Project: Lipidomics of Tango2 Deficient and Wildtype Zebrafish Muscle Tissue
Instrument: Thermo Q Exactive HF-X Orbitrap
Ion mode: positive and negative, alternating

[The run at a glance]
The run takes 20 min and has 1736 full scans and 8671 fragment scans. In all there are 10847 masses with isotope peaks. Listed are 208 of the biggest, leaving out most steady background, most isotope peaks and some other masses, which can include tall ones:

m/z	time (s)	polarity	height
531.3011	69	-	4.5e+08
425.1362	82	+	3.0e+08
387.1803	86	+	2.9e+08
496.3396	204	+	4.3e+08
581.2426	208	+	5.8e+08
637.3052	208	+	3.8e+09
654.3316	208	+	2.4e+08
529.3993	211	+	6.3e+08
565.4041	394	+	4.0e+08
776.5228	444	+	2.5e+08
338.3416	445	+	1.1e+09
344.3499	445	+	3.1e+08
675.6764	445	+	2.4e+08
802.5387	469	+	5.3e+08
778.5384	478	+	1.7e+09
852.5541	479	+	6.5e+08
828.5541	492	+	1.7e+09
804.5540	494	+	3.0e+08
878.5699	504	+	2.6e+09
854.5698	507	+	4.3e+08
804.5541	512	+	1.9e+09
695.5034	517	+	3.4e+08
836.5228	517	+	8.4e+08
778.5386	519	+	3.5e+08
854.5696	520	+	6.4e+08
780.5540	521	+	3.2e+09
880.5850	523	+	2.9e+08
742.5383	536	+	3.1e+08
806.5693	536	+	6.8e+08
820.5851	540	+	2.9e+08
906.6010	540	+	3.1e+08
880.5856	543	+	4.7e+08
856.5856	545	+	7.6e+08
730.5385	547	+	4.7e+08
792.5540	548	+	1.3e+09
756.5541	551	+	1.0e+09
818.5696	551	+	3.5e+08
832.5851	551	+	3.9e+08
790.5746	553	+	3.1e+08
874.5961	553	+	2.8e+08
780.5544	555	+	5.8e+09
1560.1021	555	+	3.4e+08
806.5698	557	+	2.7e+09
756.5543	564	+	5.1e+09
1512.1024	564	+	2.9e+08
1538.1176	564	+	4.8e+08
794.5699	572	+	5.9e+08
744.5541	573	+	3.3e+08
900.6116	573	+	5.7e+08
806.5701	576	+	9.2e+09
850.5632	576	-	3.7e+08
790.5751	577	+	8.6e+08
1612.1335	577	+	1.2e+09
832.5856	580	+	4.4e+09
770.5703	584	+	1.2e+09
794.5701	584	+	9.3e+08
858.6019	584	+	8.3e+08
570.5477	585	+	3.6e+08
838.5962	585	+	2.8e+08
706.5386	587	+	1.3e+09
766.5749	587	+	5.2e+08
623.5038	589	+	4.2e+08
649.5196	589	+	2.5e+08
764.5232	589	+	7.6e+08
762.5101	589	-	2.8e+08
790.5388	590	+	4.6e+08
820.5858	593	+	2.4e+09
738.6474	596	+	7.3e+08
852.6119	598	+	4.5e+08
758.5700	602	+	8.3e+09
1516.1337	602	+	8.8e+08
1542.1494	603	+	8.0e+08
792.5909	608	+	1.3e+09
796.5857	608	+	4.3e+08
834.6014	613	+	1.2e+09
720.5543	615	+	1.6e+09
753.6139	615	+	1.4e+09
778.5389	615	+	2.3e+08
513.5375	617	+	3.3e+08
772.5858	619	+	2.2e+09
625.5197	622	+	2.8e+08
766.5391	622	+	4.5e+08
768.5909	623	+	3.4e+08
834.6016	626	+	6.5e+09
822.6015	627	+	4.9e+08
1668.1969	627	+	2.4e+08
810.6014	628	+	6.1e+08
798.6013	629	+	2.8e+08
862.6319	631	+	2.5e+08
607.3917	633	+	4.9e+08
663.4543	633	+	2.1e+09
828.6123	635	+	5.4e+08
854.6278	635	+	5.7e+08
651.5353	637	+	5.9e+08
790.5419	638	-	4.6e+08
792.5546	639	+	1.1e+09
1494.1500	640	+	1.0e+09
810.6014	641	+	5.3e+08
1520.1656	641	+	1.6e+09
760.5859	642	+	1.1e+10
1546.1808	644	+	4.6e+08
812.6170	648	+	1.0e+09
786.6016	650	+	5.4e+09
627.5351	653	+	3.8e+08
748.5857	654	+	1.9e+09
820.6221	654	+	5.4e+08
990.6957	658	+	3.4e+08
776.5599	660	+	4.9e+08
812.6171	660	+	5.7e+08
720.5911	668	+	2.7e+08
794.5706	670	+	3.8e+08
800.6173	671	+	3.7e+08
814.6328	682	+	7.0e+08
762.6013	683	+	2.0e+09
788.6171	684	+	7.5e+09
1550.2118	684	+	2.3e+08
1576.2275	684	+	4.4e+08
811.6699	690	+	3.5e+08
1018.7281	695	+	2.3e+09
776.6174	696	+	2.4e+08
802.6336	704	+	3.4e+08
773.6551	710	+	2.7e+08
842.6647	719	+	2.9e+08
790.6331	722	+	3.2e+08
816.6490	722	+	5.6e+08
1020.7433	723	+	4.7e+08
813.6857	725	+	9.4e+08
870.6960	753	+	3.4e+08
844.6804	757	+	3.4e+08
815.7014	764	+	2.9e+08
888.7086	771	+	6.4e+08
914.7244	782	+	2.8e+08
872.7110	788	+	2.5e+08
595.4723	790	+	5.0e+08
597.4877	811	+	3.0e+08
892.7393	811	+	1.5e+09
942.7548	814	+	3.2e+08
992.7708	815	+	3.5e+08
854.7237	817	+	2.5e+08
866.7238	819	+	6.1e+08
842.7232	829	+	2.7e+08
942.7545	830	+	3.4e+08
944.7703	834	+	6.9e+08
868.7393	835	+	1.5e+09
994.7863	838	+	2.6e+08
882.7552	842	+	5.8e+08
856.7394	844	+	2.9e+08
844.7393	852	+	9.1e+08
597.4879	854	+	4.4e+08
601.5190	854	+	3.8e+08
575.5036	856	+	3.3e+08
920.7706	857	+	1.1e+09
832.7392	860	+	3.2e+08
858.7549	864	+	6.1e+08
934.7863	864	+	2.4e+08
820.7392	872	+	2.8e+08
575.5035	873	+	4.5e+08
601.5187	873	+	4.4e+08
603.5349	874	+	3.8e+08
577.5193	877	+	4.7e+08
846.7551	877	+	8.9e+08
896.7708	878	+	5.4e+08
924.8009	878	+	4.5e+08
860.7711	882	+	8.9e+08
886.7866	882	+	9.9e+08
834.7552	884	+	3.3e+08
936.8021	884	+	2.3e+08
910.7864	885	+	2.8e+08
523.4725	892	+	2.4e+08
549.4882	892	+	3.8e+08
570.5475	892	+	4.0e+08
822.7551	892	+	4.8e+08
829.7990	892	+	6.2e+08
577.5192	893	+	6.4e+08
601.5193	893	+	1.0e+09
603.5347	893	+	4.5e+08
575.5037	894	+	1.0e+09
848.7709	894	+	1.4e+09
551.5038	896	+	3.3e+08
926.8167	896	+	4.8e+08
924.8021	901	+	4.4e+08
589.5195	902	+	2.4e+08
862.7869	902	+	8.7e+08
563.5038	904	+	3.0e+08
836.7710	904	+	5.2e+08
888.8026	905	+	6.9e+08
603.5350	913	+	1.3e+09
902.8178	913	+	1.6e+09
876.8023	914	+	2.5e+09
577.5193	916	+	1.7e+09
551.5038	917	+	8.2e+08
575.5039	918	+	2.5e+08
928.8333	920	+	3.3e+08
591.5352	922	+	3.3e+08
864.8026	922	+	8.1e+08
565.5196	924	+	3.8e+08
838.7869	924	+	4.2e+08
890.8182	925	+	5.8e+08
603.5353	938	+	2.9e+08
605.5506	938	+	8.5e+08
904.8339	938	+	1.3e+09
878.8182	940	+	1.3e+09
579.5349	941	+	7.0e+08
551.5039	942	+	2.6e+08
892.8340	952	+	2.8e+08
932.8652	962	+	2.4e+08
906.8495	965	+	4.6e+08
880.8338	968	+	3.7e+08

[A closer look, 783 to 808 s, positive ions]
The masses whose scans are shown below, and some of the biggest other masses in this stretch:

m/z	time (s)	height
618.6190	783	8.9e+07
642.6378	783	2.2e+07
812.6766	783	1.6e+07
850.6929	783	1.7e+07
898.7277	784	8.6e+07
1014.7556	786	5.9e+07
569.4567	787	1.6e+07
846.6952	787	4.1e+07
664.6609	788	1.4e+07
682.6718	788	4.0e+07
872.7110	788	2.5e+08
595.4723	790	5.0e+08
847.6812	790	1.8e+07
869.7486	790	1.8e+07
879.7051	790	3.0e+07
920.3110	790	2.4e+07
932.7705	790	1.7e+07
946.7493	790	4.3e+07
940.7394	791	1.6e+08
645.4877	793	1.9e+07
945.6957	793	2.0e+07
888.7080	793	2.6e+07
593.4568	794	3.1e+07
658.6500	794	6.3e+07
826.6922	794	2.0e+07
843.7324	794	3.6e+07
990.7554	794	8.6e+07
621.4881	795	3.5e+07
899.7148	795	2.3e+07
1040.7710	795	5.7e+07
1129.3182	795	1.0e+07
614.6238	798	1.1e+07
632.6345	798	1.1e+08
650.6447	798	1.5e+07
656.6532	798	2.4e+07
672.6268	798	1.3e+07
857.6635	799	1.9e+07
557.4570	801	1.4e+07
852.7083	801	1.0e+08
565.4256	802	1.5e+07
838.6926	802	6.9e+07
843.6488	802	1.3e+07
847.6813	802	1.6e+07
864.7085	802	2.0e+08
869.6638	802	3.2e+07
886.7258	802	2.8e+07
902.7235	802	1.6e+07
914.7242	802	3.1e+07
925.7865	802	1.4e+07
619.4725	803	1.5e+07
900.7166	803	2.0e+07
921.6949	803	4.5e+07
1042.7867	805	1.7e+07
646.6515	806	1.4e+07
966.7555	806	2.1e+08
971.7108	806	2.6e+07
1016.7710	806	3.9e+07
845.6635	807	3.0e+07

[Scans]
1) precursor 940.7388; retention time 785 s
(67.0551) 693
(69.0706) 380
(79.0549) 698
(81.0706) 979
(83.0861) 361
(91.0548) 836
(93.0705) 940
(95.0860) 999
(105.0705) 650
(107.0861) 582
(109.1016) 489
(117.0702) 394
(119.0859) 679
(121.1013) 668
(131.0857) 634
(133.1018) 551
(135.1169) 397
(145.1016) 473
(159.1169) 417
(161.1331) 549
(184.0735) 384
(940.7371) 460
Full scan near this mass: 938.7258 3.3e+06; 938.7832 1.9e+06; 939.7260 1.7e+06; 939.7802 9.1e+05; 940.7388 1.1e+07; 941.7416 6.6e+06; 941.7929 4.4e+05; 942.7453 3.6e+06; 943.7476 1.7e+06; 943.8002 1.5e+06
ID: Tentative: TG 58:12 (C61H94O6, [M+NH4]+). Sum composition; the individual chains are not resolved.
Peaks: 940.7371 C61H98NO6+ precursor | 161.1331 C12H17+ | 159.1169 C12H15+ | 145.1016 C11H13+ | 135.1169 C10H15+ | 133.1018 C10H13+ | 131.0857 C10H11+ | 121.1013 C9H13+ | 119.0859 C9H11+ | 117.0702 C9H9+ | 109.1016 C8H13+ | 107.0861 C8H11+ | 105.0705 C8H9+ | 95.0860 C7H11+ | 93.0705 C7H9+ | 91.0548 C7H7+ | 83.0861 C6H11+ | 81.0706 C6H9+ | 79.0549 C6H7+ | 69.0706 C5H9+ | 67.0551 C5H7+

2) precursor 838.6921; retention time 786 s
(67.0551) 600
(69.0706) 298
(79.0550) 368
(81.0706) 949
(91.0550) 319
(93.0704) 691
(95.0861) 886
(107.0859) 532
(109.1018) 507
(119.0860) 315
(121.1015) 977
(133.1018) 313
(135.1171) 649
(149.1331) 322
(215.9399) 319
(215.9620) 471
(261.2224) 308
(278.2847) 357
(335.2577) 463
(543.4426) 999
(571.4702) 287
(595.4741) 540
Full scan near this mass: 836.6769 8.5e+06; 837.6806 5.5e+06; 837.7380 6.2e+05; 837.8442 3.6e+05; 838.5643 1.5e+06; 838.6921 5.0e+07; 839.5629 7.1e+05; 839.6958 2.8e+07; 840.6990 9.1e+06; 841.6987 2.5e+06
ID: Composition C53H92NO6+; not identified further. (p = 1.00). Class: Glycerolipids.
Peaks: 595.4741 C39H63O4+ | 543.4426 C35H59O4+ | 278.2847 C19H36N+ | 261.2224 C18H29O+ | 149.1331 C11H17+ | 135.1171 C10H15+ | 133.1018 C10H13+ | 121.1015 C9H13+ | 119.0860 C9H11+ | 109.1018 C8H13+ | 107.0859 C8H11+ | 95.0861 C7H11+ | 93.0704 C7H9+ | 91.0550 C7H7+ | 81.0706 C6H9+ | 79.0550 C6H7+ | 69.0706 C5H9+ | 67.0551 C5H7+

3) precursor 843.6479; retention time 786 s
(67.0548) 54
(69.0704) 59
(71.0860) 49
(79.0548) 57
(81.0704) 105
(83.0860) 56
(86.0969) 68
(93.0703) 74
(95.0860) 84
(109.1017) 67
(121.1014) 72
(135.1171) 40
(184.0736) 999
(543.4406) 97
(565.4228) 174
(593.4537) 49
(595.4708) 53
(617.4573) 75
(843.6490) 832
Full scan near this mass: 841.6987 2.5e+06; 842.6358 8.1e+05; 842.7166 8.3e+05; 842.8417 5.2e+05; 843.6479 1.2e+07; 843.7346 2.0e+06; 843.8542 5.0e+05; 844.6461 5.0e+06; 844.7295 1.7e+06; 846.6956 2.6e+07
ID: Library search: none. No confident formula. Low-mass fragments fit 121.1014 C9H13+, 109.1017 C8H13+, 95.0860 C7H11+, 93.0703 C7H9+, 86.0969 C5H12N+, 83.0860 C6H11+, 81.0704 C6H9+, 79.0548 C6H7+, 69.0704 C5H9+, 67.0548 C5H7+.

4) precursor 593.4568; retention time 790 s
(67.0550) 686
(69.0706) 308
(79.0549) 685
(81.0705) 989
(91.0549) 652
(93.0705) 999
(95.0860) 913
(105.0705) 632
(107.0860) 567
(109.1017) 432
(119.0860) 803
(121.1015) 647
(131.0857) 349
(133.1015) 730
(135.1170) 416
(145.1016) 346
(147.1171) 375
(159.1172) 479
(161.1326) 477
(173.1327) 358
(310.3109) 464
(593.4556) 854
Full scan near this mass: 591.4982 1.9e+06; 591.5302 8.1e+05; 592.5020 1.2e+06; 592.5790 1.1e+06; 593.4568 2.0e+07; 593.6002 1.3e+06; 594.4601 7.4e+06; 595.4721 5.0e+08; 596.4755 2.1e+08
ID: Composition C39H61O4+; not identified further. (p = 0.91).
Peaks: 593.4556 C39H61O4+ precursor | 173.1327 C13H17+ | 161.1326 C12H17+ | 159.1172 C12H15+ | 147.1171 C11H15+ | 145.1016 C11H13+ | 135.1170 C10H15+ | 133.1015 C10H13+ | 131.0857 C10H11+ | 121.1015 C9H13+ | 119.0860 C9H11+ | 109.1017 C8H13+ | 107.0860 C8H11+ | 105.0705 C8H9+ | 95.0860 C7H11+ | 93.0705 C7H9+ | 91.0549 C7H7+ | 81.0705 C6H9+ | 79.0549 C6H7+ | 69.0706 C5H9+ | 67.0550 C5H7+

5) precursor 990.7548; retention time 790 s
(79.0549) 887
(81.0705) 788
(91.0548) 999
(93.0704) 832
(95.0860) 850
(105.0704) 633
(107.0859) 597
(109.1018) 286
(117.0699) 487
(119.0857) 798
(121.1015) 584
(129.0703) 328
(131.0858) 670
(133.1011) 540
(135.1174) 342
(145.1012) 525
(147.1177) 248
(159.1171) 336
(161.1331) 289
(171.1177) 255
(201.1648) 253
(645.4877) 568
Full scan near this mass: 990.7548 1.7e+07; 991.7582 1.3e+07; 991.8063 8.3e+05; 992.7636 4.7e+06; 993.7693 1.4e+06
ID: Composition C65H100NO6+; not identified further. (p = 0.99).
Peaks: 645.4877 C43H65O4+ | 201.1648 C15H21+ | 171.1177 C13H15+ | 161.1331 C12H17+ | 159.1171 C12H15+ | 147.1177 C11H15+ | 145.1012 C11H13+ | 135.1174 C10H15+ | 133.1011 C10H13+ | 131.0858 C10H11+ | 129.0703 C10H9+ | 121.1015 C9H13+ | 119.0857 C9H11+ | 117.0699 C9H9+ | 109.1018 C8H13+ | 107.0859 C8H11+ | 105.0704 C8H9+ | 95.0860 C7H11+ | 93.0704 C7H9+ | 91.0548 C7H7+ | 81.0705 C6H9+ | 79.0549 C6H7+

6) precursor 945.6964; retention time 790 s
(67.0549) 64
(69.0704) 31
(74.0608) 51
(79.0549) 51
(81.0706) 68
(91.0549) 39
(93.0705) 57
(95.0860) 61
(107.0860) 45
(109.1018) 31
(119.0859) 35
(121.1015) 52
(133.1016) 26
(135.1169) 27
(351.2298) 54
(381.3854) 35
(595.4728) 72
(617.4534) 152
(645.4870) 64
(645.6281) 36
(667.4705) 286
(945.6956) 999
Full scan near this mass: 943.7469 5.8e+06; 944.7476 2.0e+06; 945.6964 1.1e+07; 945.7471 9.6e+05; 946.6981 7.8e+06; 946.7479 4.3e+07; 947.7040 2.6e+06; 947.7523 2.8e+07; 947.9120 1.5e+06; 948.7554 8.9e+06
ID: Elutes with scan 1, and the two masses fit one molecule, C61H94O6, as [M+NH4]+ there and [M+Na]+ here. The ion is then C61H94NaO6+.
Peaks: 945.6956 C61H94NaO6+ precursor | 667.4705 C43H64NaO4+ | 645.4870 C41H66NaO4+ | 351.2298 C22H32NaO2+ | 135.1169 C10H15+ | 133.1016 C10H13+ | 121.1015 C9H13+ | 119.0859 C9H11+ | 109.1018 C8H13+ | 107.0860 C8H11+ | 95.0860 C7H11+ | 93.0705 C7H9+ | 91.0549 C7H7+ | 81.0706 C6H9+ | 79.0549 C6H7+ | 69.0704 C5H9+ | 67.0549 C5H7+

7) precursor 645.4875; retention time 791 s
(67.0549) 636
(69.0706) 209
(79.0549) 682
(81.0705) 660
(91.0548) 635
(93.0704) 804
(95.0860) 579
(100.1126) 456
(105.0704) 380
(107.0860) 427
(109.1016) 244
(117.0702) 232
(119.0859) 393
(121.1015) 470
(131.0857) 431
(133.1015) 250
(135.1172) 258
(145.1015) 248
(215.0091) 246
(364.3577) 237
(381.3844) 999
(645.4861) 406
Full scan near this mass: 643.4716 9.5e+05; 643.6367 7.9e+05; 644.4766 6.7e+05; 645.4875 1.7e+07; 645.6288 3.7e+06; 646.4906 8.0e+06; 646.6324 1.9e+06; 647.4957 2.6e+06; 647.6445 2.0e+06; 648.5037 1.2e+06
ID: Appears at about the same time as scan 5, whose fragments include this mass, so it may be a piece broken off in the ion source. From this scan alone: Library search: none. Ranked ion formulas (unconfirmed): C35H69N2O6S+, score 0.12. Low-mass fragments fit 145.1015 C11H13+, 135.1172 C10H15+, 133.1015 C10H13+, 131.0857 C10H11+, 121.1015 C9H13+, 119.0859 C9H11+, 117.0702 C9H9+, 109.1016 C8H13+, 107.0860 C8H11+, 105.0704 C8H9+, 100.1126 C6H14N+, 95.0860 C7H11+, 93.0704 C7H9+, 91.0548 C7H7+, 81.0705 C6H9+, 79.0549 C6H7+, 69.0706 C5H9+, 67.0549 C5H7+. Commonly read as 91.0548 (benzyl or tropylium), though other structures fit.

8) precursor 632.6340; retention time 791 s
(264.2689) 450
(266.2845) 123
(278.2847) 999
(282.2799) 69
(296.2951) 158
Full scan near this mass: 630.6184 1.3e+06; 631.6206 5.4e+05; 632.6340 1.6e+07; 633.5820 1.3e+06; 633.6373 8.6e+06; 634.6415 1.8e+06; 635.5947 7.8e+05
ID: Cer 42:1;O2, C42H83NO3, [M+H-H2O]+; ceramide by its class-specific fragments.
Peaks: 296.2951 C19H38NO+ | 282.2799 C18H36NO+ | 278.2847 C19H36N+ | 266.2845 C18H36N+ | 264.2689 C18H34N+

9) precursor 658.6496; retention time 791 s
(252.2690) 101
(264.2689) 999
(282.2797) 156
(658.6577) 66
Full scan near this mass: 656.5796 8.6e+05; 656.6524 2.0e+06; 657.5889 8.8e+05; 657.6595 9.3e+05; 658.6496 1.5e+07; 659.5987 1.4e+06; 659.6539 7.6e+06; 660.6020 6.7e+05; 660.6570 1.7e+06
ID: Cer 18:1;O2/26:1, C44H85NO3, [M+H-H2O]+; ceramide by its class-specific fragments.
Peaks: 658.6577 C44H84NO2+ precursor | 282.2797 C18H36NO+ | 264.2689 C18H34N+ | 252.2690 C17H34N+

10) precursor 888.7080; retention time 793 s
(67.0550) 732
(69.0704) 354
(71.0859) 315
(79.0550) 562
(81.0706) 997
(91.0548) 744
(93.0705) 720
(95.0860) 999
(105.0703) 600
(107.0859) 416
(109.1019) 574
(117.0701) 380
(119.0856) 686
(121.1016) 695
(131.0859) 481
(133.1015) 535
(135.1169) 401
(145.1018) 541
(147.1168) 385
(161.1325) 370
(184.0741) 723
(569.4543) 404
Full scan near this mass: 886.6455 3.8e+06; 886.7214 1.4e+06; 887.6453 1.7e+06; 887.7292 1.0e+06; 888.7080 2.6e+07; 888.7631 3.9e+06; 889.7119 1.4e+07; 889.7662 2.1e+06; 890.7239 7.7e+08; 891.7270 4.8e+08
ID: C57H94NO6+ fits the precursor's mass; [M+NH4]+ of C57H90O6. Structure not assigned.
Peaks: 161.1325 C12H17+ | 147.1168 C11H15+ | 145.1018 C11H13+ | 135.1169 C10H15+ | 133.1015 C10H13+ | 131.0859 C10H11+ | 121.1016 C9H13+ | 119.0856 C9H11+ | 117.0701 C9H9+ | 109.1019 C8H13+ | 107.0859 C8H11+ | 105.0703 C8H9+ | 95.0860 C7H11+ | 93.0705 C7H9+ | 91.0548 C7H7+ | 81.0706 C6H9+ | 79.0550 C6H7+ | 71.0859 C5H11+ | 69.0704 C5H9+ | 67.0550 C5H7+

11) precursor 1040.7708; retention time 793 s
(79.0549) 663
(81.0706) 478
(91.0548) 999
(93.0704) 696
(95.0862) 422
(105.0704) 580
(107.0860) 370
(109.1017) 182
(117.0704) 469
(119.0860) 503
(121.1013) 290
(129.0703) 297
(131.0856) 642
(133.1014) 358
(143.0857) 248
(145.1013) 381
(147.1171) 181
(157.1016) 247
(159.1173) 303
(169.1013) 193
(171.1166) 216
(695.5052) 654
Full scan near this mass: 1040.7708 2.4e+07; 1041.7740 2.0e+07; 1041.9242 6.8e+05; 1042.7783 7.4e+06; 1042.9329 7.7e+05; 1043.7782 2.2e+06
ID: Ion formula probably C69H102NO6+.
Peaks: 695.5052 C47H67O4+ | 171.1166 C13H15+ | 169.1013 C13H13+ | 159.1173 C12H15+ | 157.1016 C12H13+ | 147.1171 C11H15+ | 145.1013 C11H13+ | 143.0857 C11H11+ | 133.1014 C10H13+ | 131.0856 C10H11+ | 129.0703 C10H9+ | 121.1013 C9H13+ | 119.0860 C9H11+ | 117.0704 C9H9+ | 109.1017 C8H13+ | 107.0860 C8H11+ | 105.0704 C8H9+ | 95.0862 C7H11+ | 93.0704 C7H9+ | 91.0548 C7H7+ | 81.0706 C6H9+ | 79.0549 C6H7+

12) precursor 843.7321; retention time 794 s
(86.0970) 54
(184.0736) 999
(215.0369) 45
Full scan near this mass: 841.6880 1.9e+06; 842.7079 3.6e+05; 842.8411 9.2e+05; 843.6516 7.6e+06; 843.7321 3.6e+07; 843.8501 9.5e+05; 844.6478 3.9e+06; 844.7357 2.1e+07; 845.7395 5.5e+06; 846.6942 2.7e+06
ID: SM 44:1;O2, C49H99N2O6P, [M+H]+; sphingomyelin by its class-specific fragments.
Peaks: 184.0736 C5H15NO4P+ | 86.0970 C5H12N+

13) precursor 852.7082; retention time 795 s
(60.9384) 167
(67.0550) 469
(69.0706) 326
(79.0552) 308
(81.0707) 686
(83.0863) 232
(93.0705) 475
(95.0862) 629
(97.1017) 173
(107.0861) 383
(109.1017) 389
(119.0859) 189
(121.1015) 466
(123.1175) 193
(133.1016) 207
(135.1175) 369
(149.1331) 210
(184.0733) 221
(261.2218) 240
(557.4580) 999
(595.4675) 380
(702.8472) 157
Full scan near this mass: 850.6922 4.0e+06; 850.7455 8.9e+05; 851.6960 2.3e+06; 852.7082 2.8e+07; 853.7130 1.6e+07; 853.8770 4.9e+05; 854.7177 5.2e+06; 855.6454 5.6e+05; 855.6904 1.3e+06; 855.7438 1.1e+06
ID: Likely formula C54H90O6 ([M+NH4]+, ion C54H94NO6+). (p = 0.97).
Peaks: 557.4580 C36H61O4+ | 261.2218 C18H29O+ | 149.1331 C11H17+ | 135.1175 C10H15+ | 133.1016 C10H13+ | 123.1175 C9H15+ | 121.1015 C9H13+ | 119.0859 C9H11+ | 109.1017 C8H13+ | 107.0861 C8H11+ | 97.1017 C7H13+ | 95.0862 C7H11+ | 93.0705 C7H9+ | 83.0863 C6H11+ | 81.0707 C6H9+ | 79.0552 C6H7+ | 69.0706 C5H9+ | 67.0550 C5H7+

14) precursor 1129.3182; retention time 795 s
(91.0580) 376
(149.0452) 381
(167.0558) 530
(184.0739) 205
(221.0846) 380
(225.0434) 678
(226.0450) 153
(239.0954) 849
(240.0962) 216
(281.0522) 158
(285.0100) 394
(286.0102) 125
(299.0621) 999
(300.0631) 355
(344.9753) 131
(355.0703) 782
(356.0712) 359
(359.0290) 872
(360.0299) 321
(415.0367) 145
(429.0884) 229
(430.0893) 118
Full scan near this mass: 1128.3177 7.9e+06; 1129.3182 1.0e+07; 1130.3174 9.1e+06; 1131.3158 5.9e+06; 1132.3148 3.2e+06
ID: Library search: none. No confident formula. Low-mass fragments fit 149.0452 C5H9O5+.

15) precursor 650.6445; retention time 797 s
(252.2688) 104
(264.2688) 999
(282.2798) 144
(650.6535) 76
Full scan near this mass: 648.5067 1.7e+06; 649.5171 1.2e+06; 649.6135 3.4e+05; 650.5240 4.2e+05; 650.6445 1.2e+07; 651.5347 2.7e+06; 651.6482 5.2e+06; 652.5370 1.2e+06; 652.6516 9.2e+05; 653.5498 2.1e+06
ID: Comes out with scan 8, and together they fit one molecule, C42H83NO3, as [M+H-H2O]+ there and [M+H]+ here. Fragments are those of a ceramide. Mass fits Cer 18:1;O2/24:0, C42H83NO3, as [M+H]+.
Peaks: 650.6535 C42H84NO3+ precursor | 282.2798 C18H36NO+ | 264.2688 C18H34N+ | 252.2688 C17H34N+

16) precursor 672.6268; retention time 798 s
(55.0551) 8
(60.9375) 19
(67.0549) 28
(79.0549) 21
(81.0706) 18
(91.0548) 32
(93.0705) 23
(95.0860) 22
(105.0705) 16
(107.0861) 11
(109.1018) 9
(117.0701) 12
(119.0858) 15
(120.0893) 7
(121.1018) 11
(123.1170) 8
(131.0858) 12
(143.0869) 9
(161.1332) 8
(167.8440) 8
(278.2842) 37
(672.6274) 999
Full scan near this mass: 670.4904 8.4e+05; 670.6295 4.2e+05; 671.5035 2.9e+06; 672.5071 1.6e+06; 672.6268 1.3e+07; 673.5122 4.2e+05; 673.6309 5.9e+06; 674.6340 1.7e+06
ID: A weak lead: Cer 42:1;O2, C42H83NO3, [M+Na]+. Another ion of the same compound would help confirm this. (p = 0.55).
Peaks: 672.6274 C42H83NNaO3+ precursor | 278.2842 C19H36N+ | 161.1332 C12H17+ | 143.0869 C11H11+ | 131.0858 C10H11+ | 123.1170 C9H15+ | 121.1018 C9H13+ | 119.0858 C9H11+ | 117.0701 C9H9+ | 109.1018 C8H13+ | 107.0861 C8H11+ | 105.0705 C8H9+ | 95.0860 C7H11+ | 93.0705 C7H9+ | 91.0548 C7H7+ | 81.0706 C6H9+ | 79.0549 C6H7+ | 67.0549 C5H7+ | 55.0551 C4H7+

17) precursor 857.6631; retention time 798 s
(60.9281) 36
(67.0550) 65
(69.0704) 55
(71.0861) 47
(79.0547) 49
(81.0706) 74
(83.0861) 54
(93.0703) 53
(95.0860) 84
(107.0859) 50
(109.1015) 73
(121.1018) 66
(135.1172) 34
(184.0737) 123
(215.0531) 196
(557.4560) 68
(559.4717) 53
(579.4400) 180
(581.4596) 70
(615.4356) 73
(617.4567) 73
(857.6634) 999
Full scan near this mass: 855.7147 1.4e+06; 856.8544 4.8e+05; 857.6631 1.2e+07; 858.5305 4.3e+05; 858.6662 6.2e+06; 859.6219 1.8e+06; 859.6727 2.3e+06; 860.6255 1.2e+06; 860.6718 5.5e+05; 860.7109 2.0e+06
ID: Appears at about the same time as scan 13, and together they fit one molecule, C54H90O6, as [M+NH4]+ there and [M+Na]+ here. From this scan alone: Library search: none. No confident formula. Low-mass fragments fit 135.1172 C10H15+, 121.1018 C9H13+, 109.1015 C8H13+, 107.0859 C8H11+, 95.0860 C7H11+, 93.0703 C7H9+, 83.0861 C6H11+, 81.0706 C6H9+, 79.0547 C6H7+, 71.0861 C5H11+, 69.0704 C5H9+, 67.0550 C5H7+.

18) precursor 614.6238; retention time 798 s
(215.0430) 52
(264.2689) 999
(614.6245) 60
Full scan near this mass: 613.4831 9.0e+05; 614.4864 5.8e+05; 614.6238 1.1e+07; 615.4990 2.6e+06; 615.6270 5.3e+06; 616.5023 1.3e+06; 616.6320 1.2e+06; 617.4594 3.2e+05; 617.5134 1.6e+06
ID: Elutes with scan 8, and the two masses fit one molecule, C42H83NO3, as [M+H-H2O]+ there and [M+H-2H2O]+ here. The ion is then C42H80NO+.
Peaks: 614.6245 C42H80NO+ precursor | 264.2689 C18H34N+

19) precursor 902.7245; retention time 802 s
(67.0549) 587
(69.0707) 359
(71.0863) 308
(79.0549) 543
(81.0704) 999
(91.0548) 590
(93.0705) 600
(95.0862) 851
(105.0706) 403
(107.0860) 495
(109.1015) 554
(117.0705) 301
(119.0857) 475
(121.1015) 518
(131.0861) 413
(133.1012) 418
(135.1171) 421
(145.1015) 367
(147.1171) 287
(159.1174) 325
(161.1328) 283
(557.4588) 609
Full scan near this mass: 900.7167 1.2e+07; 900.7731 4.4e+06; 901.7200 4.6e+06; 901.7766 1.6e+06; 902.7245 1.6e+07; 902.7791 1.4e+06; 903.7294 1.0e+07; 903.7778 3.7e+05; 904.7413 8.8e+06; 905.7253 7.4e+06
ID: Likely formula C58H92O6 ([M+NH4]+, ion C58H96NO6+). (p = 0.97).
Peaks: 557.4588 C36H61O4+ | 161.1328 C12H17+ | 159.1174 C12H15+ | 147.1171 C11H15+ | 145.1015 C11H13+ | 135.1171 C10H15+ | 133.1012 C10H13+ | 131.0861 C10H11+ | 121.1015 C9H13+ | 119.0857 C9H11+ | 117.0705 C9H9+ | 109.1015 C8H13+ | 107.0860 C8H11+ | 105.0706 C8H9+ | 95.0862 C7H11+ | 93.0705 C7H9+ | 91.0548 C7H7+ | 81.0704 C6H9+ | 79.0549 C6H7+ | 71.0863 C5H11+ | 69.0707 C5H9+ | 67.0549 C5H7+

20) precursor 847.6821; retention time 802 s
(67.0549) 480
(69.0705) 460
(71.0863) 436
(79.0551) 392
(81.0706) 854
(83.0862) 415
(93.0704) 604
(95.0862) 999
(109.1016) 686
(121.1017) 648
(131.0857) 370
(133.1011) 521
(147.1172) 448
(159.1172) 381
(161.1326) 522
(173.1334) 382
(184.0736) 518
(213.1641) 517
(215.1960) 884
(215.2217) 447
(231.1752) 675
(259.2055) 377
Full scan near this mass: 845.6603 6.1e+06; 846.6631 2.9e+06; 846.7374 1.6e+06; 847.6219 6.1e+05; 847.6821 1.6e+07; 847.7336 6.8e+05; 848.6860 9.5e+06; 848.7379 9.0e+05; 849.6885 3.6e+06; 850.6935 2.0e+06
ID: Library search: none. No confident formula. Low-mass fragments fit 173.1334 C13H17+, 161.1326 C12H17+, 159.1172 C12H15+, 147.1172 C11H15+, 133.1011 C10H13+, 131.0857 C10H11+, 121.1017 C9H13+, 109.1016 C8H13+, 95.0862 C7H11+, 93.0704 C7H9+, 83.0862 C6H11+, 81.0706 C6H9+, 79.0551 C6H7+, 71.0863 C5H11+, 69.0705 C5H9+, 67.0549 C5H7+.

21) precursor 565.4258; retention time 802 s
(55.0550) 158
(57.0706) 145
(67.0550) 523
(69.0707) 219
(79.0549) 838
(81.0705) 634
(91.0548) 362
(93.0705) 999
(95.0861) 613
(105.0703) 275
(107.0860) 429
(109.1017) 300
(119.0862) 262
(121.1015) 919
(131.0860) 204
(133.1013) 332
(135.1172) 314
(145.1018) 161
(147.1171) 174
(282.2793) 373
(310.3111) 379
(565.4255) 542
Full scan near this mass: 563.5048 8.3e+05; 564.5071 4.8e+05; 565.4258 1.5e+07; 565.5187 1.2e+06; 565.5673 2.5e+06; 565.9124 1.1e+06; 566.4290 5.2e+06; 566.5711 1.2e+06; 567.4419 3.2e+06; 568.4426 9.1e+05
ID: Ion formula probably C37H57O4+. (p = 0.69).
Peaks: 565.4255 C37H57O4+ precursor | 147.1171 C11H15+ | 145.1018 C11H13+ | 135.1172 C10H15+ | 133.1013 C10H13+ | 131.0860 C10H11+ | 121.1015 C9H13+ | 119.0862 C9H11+ | 109.1017 C8H13+ | 107.0860 C8H11+ | 105.0703 C8H9+ | 95.0861 C7H11+ | 93.0705 C7H9+ | 91.0548 C7H7+ | 81.0705 C6H9+ | 79.0549 C6H7+ | 69.0707 C5H9+ | 67.0550 C5H7+ | 57.0706 C4H9+ | 55.0550 C4H7+

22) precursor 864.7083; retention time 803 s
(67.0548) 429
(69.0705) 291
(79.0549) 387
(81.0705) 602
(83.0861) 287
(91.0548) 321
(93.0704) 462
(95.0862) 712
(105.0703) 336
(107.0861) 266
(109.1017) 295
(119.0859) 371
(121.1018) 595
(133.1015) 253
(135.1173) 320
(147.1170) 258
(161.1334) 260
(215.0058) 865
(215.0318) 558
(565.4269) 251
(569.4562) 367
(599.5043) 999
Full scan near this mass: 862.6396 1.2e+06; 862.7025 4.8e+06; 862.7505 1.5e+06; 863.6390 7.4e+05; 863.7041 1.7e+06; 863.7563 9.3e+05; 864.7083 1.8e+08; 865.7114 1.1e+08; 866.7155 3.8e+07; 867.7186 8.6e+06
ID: Lipid: TG 52:8 (C55H90O6, [M+NH4]+).
Peaks: 599.5043 C39H67O4+ | 569.4562 C37H61O4+ | 565.4269 C37H57O4+ | 161.1334 C12H17+ | 147.1170 C11H15+ | 135.1173 C10H15+ | 133.1015 C10H13+ | 121.1018 C9H13+ | 119.0859 C9H11+ | 109.1017 C8H13+ | 107.0861 C8H11+ | 105.0703 C8H9+ | 95.0862 C7H11+ | 93.0704 C7H9+ | 91.0548 C7H7+ | 83.0861 C6H11+ | 81.0705 C6H9+ | 79.0549 C6H7+ | 69.0705 C5H9+ | 67.0548 C5H7+

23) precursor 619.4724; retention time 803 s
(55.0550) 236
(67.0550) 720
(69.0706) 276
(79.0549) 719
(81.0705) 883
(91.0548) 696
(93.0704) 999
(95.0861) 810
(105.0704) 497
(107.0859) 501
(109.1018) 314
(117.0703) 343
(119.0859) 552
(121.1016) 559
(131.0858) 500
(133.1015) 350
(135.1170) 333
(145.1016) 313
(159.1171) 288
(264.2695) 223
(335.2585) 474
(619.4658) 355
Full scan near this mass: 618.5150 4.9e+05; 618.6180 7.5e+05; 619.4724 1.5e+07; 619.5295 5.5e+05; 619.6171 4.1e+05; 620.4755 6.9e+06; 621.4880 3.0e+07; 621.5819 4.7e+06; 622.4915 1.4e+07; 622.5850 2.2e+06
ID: Ion formula probably C41H63O4+.
Peaks: 335.2585 C21H35O3+ | 159.1171 C12H15+ | 145.1016 C11H13+ | 135.1170 C10H15+ | 133.1015 C10H13+ | 131.0858 C10H11+ | 121.1016 C9H13+ | 119.0859 C9H11+ | 117.0703 C9H9+ | 109.1018 C8H13+ | 107.0859 C8H11+ | 105.0704 C8H9+ | 95.0861 C7H11+ | 93.0704 C7H9+ | 91.0548 C7H7+ | 81.0705 C6H9+ | 79.0549 C6H7+ | 69.0706 C5H9+ | 67.0550 C5H7+ | 55.0550 C4H7+

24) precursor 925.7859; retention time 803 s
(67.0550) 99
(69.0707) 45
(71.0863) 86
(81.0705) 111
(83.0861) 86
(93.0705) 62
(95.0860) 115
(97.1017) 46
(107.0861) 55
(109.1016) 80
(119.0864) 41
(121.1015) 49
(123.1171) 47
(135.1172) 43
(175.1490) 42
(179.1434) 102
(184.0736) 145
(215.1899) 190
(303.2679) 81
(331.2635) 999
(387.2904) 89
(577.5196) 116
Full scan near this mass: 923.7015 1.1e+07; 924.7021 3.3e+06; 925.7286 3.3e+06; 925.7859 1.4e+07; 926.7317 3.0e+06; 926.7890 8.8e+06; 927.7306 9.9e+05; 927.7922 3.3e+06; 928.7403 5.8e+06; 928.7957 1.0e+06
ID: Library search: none. No confident formula. Low-mass fragments fit 109.1016 C8H13+, 107.0861 C8H11+, 95.0860 C7H11+, 93.0705 C7H9+, 83.0861 C6H11+, 81.0705 C6H9+, 71.0863 C5H11+, 67.0550 C5H7+.

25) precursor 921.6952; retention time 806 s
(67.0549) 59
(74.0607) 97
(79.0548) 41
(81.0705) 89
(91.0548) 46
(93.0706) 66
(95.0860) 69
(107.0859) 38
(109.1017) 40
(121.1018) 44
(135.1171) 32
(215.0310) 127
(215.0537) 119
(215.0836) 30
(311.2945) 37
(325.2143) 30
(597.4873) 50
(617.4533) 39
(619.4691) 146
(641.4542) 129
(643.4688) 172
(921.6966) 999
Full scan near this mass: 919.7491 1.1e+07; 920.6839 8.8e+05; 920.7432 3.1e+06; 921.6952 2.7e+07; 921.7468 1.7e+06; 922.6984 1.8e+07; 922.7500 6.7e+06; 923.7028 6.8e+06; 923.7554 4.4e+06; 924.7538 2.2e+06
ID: Composition C59H94NaO6+; not identified further. (p = 0.92).
Peaks: 921.6966 C59H94NaO6+ precursor | 641.4542 C41H62NaO4+ | 597.4873 C37H66NaO4+ | 325.2143 C20H30NaO2+ | 311.2945 C20H39O2+ | 215.0537 C7H12NaO6+ | 135.1171 C10H15+ | 121.1018 C9H13+ | 109.1017 C8H13+ | 107.0859 C8H11+ | 95.0860 C7H11+ | 93.0706 C7H9+ | 91.0548 C7H7+ | 81.0705 C6H9+ | 79.0548 C6H7+ | 67.0549 C5H7+

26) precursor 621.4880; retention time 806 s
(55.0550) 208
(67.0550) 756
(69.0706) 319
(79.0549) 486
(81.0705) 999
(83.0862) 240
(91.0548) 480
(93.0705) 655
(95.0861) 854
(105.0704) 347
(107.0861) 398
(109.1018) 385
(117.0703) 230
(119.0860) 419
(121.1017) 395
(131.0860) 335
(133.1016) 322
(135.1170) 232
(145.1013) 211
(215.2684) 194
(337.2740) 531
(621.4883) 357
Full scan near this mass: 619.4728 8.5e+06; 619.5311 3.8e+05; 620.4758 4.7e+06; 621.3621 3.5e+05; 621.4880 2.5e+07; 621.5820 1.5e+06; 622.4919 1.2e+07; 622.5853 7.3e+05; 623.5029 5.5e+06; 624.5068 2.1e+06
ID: Ion formula probably C41H65O4+. (p = 0.58).
Peaks: 621.4883 C41H65O4+ precursor | 337.2740 C21H37O3+ | 145.1013 C11H13+ | 135.1170 C10H15+ | 133.1016 C10H13+ | 131.0860 C10H11+ | 121.1017 C9H13+ | 119.0860 C9H11+ | 117.0703 C9H9+ | 109.1018 C8H13+ | 107.0861 C8H11+ | 105.0704 C8H9+ | 95.0861 C7H11+ | 93.0705 C7H9+ | 91.0548 C7H7+ | 83.0862 C6H11+ | 81.0705 C6H9+ | 79.0549 C6H7+ | 69.0706 C5H9+ | 67.0550 C5H7+ | 55.0550 C4H7+

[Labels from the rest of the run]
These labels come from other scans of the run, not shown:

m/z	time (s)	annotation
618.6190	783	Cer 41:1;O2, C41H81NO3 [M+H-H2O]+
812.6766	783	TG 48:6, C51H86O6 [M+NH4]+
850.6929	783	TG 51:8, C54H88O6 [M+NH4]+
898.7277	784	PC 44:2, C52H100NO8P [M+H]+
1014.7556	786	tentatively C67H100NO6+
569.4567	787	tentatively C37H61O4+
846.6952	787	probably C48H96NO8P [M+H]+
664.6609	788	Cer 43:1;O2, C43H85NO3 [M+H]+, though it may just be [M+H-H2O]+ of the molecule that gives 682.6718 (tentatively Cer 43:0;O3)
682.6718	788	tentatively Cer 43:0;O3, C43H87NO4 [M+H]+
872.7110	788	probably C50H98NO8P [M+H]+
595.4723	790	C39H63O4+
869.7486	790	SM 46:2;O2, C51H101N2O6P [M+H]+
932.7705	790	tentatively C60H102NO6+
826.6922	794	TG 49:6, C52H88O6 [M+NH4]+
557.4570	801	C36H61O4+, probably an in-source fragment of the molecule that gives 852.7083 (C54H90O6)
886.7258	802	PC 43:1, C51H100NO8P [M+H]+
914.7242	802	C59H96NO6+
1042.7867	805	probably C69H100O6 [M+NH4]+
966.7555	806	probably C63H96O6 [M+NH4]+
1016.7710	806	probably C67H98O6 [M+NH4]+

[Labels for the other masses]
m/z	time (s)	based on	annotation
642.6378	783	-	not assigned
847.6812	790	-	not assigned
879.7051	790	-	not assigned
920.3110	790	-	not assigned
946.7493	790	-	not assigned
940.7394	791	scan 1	tentatively TG 58:12 or an isomer, C61H94O6 [M+NH4]+
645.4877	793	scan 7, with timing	probably an in-source fragment of the molecule that gives 990.7554 (C65H100NO6+)
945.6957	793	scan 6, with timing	probably [M+Na]+ of the molecule that gives 940.7394 (tentatively TG 58:12 or an isomer)
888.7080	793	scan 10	probably C57H90O6 [M+NH4]+
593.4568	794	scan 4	C39H61O4+
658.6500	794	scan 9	Cer 18:1;O2/26:1, C44H85NO3 [M+H-H2O]+
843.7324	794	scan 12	SM 44:1;O2, C49H99N2O6P [M+H]+
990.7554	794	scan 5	C65H100NO6+
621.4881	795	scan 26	tentatively C41H65O4+
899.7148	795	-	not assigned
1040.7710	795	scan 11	tentatively C69H102NO6+
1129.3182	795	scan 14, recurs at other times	not assigned (perhaps background, or a peak's tail)
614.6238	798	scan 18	tentatively C42H80NO+
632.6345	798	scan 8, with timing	probably [M+H-H2O]+ of the molecule that gives 650.6447 (Cer 18:1;O2/24:0)
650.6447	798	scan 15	Cer 18:1;O2/24:0, C42H83NO3 [M+H]+
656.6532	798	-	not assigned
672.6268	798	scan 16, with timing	probably [M+Na]+ of the molecule that gives 650.6447 (Cer 18:1;O2/24:0)
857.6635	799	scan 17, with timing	probably [M+Na]+ of the molecule that gives 852.7083 (C54H90O6)
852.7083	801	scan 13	probably C54H90O6 [M+NH4]+
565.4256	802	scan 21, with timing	C37H57O4+, probably an in-source fragment of the molecule that gives 864.7085 (TG 52:8)
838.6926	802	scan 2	C53H92NO6+
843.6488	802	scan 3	not assigned
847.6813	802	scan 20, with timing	probably [M+H]+ of the molecule that gives 864.7085 (TG 52:8)
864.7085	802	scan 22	TG 52:8, C55H90O6 [M+NH4]+
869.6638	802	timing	probably [M+Na]+ of the molecule that gives 864.7085 (TG 52:8)
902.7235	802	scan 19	probably C58H92O6 [M+NH4]+
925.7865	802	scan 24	not assigned
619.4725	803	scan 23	tentatively C41H63O4+
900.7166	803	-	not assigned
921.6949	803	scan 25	C59H94NaO6+
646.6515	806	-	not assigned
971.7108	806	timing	probably [M+Na]+ of the molecule that gives 966.7555 (C63H96O6)
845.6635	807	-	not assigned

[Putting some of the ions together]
- At 791 s, 2 masses probably come from one molecule, tentatively TG 58:12 or an isomer (C61H94O6): 940.7394 [M+NH4]+ and 945.6957 [M+Na]+.
- At 798 s, 3 masses probably come from one molecule, Cer 18:1;O2/24:0 (C42H83NO3): 650.6447 [M+H]+, 672.6268 [M+Na]+ and 632.6345 [M+H-H2O]+.
- At 801 s, 3 masses probably come from one molecule, C54H90O6: 852.7083 [M+NH4]+, 857.6635 [M+Na]+ and 557.4570 fragment.
- At 802 s, 4 masses probably come from one molecule, TG 52:8 (C55H90O6): 864.7085 [M+NH4]+, 847.6813 [M+H]+, 869.6638 [M+Na]+ and 565.4256 fragment.
- At 806 s, 2 masses probably come from one molecule, C63H96O6: 966.7555 [M+NH4]+ and 971.7108 [M+Na]+.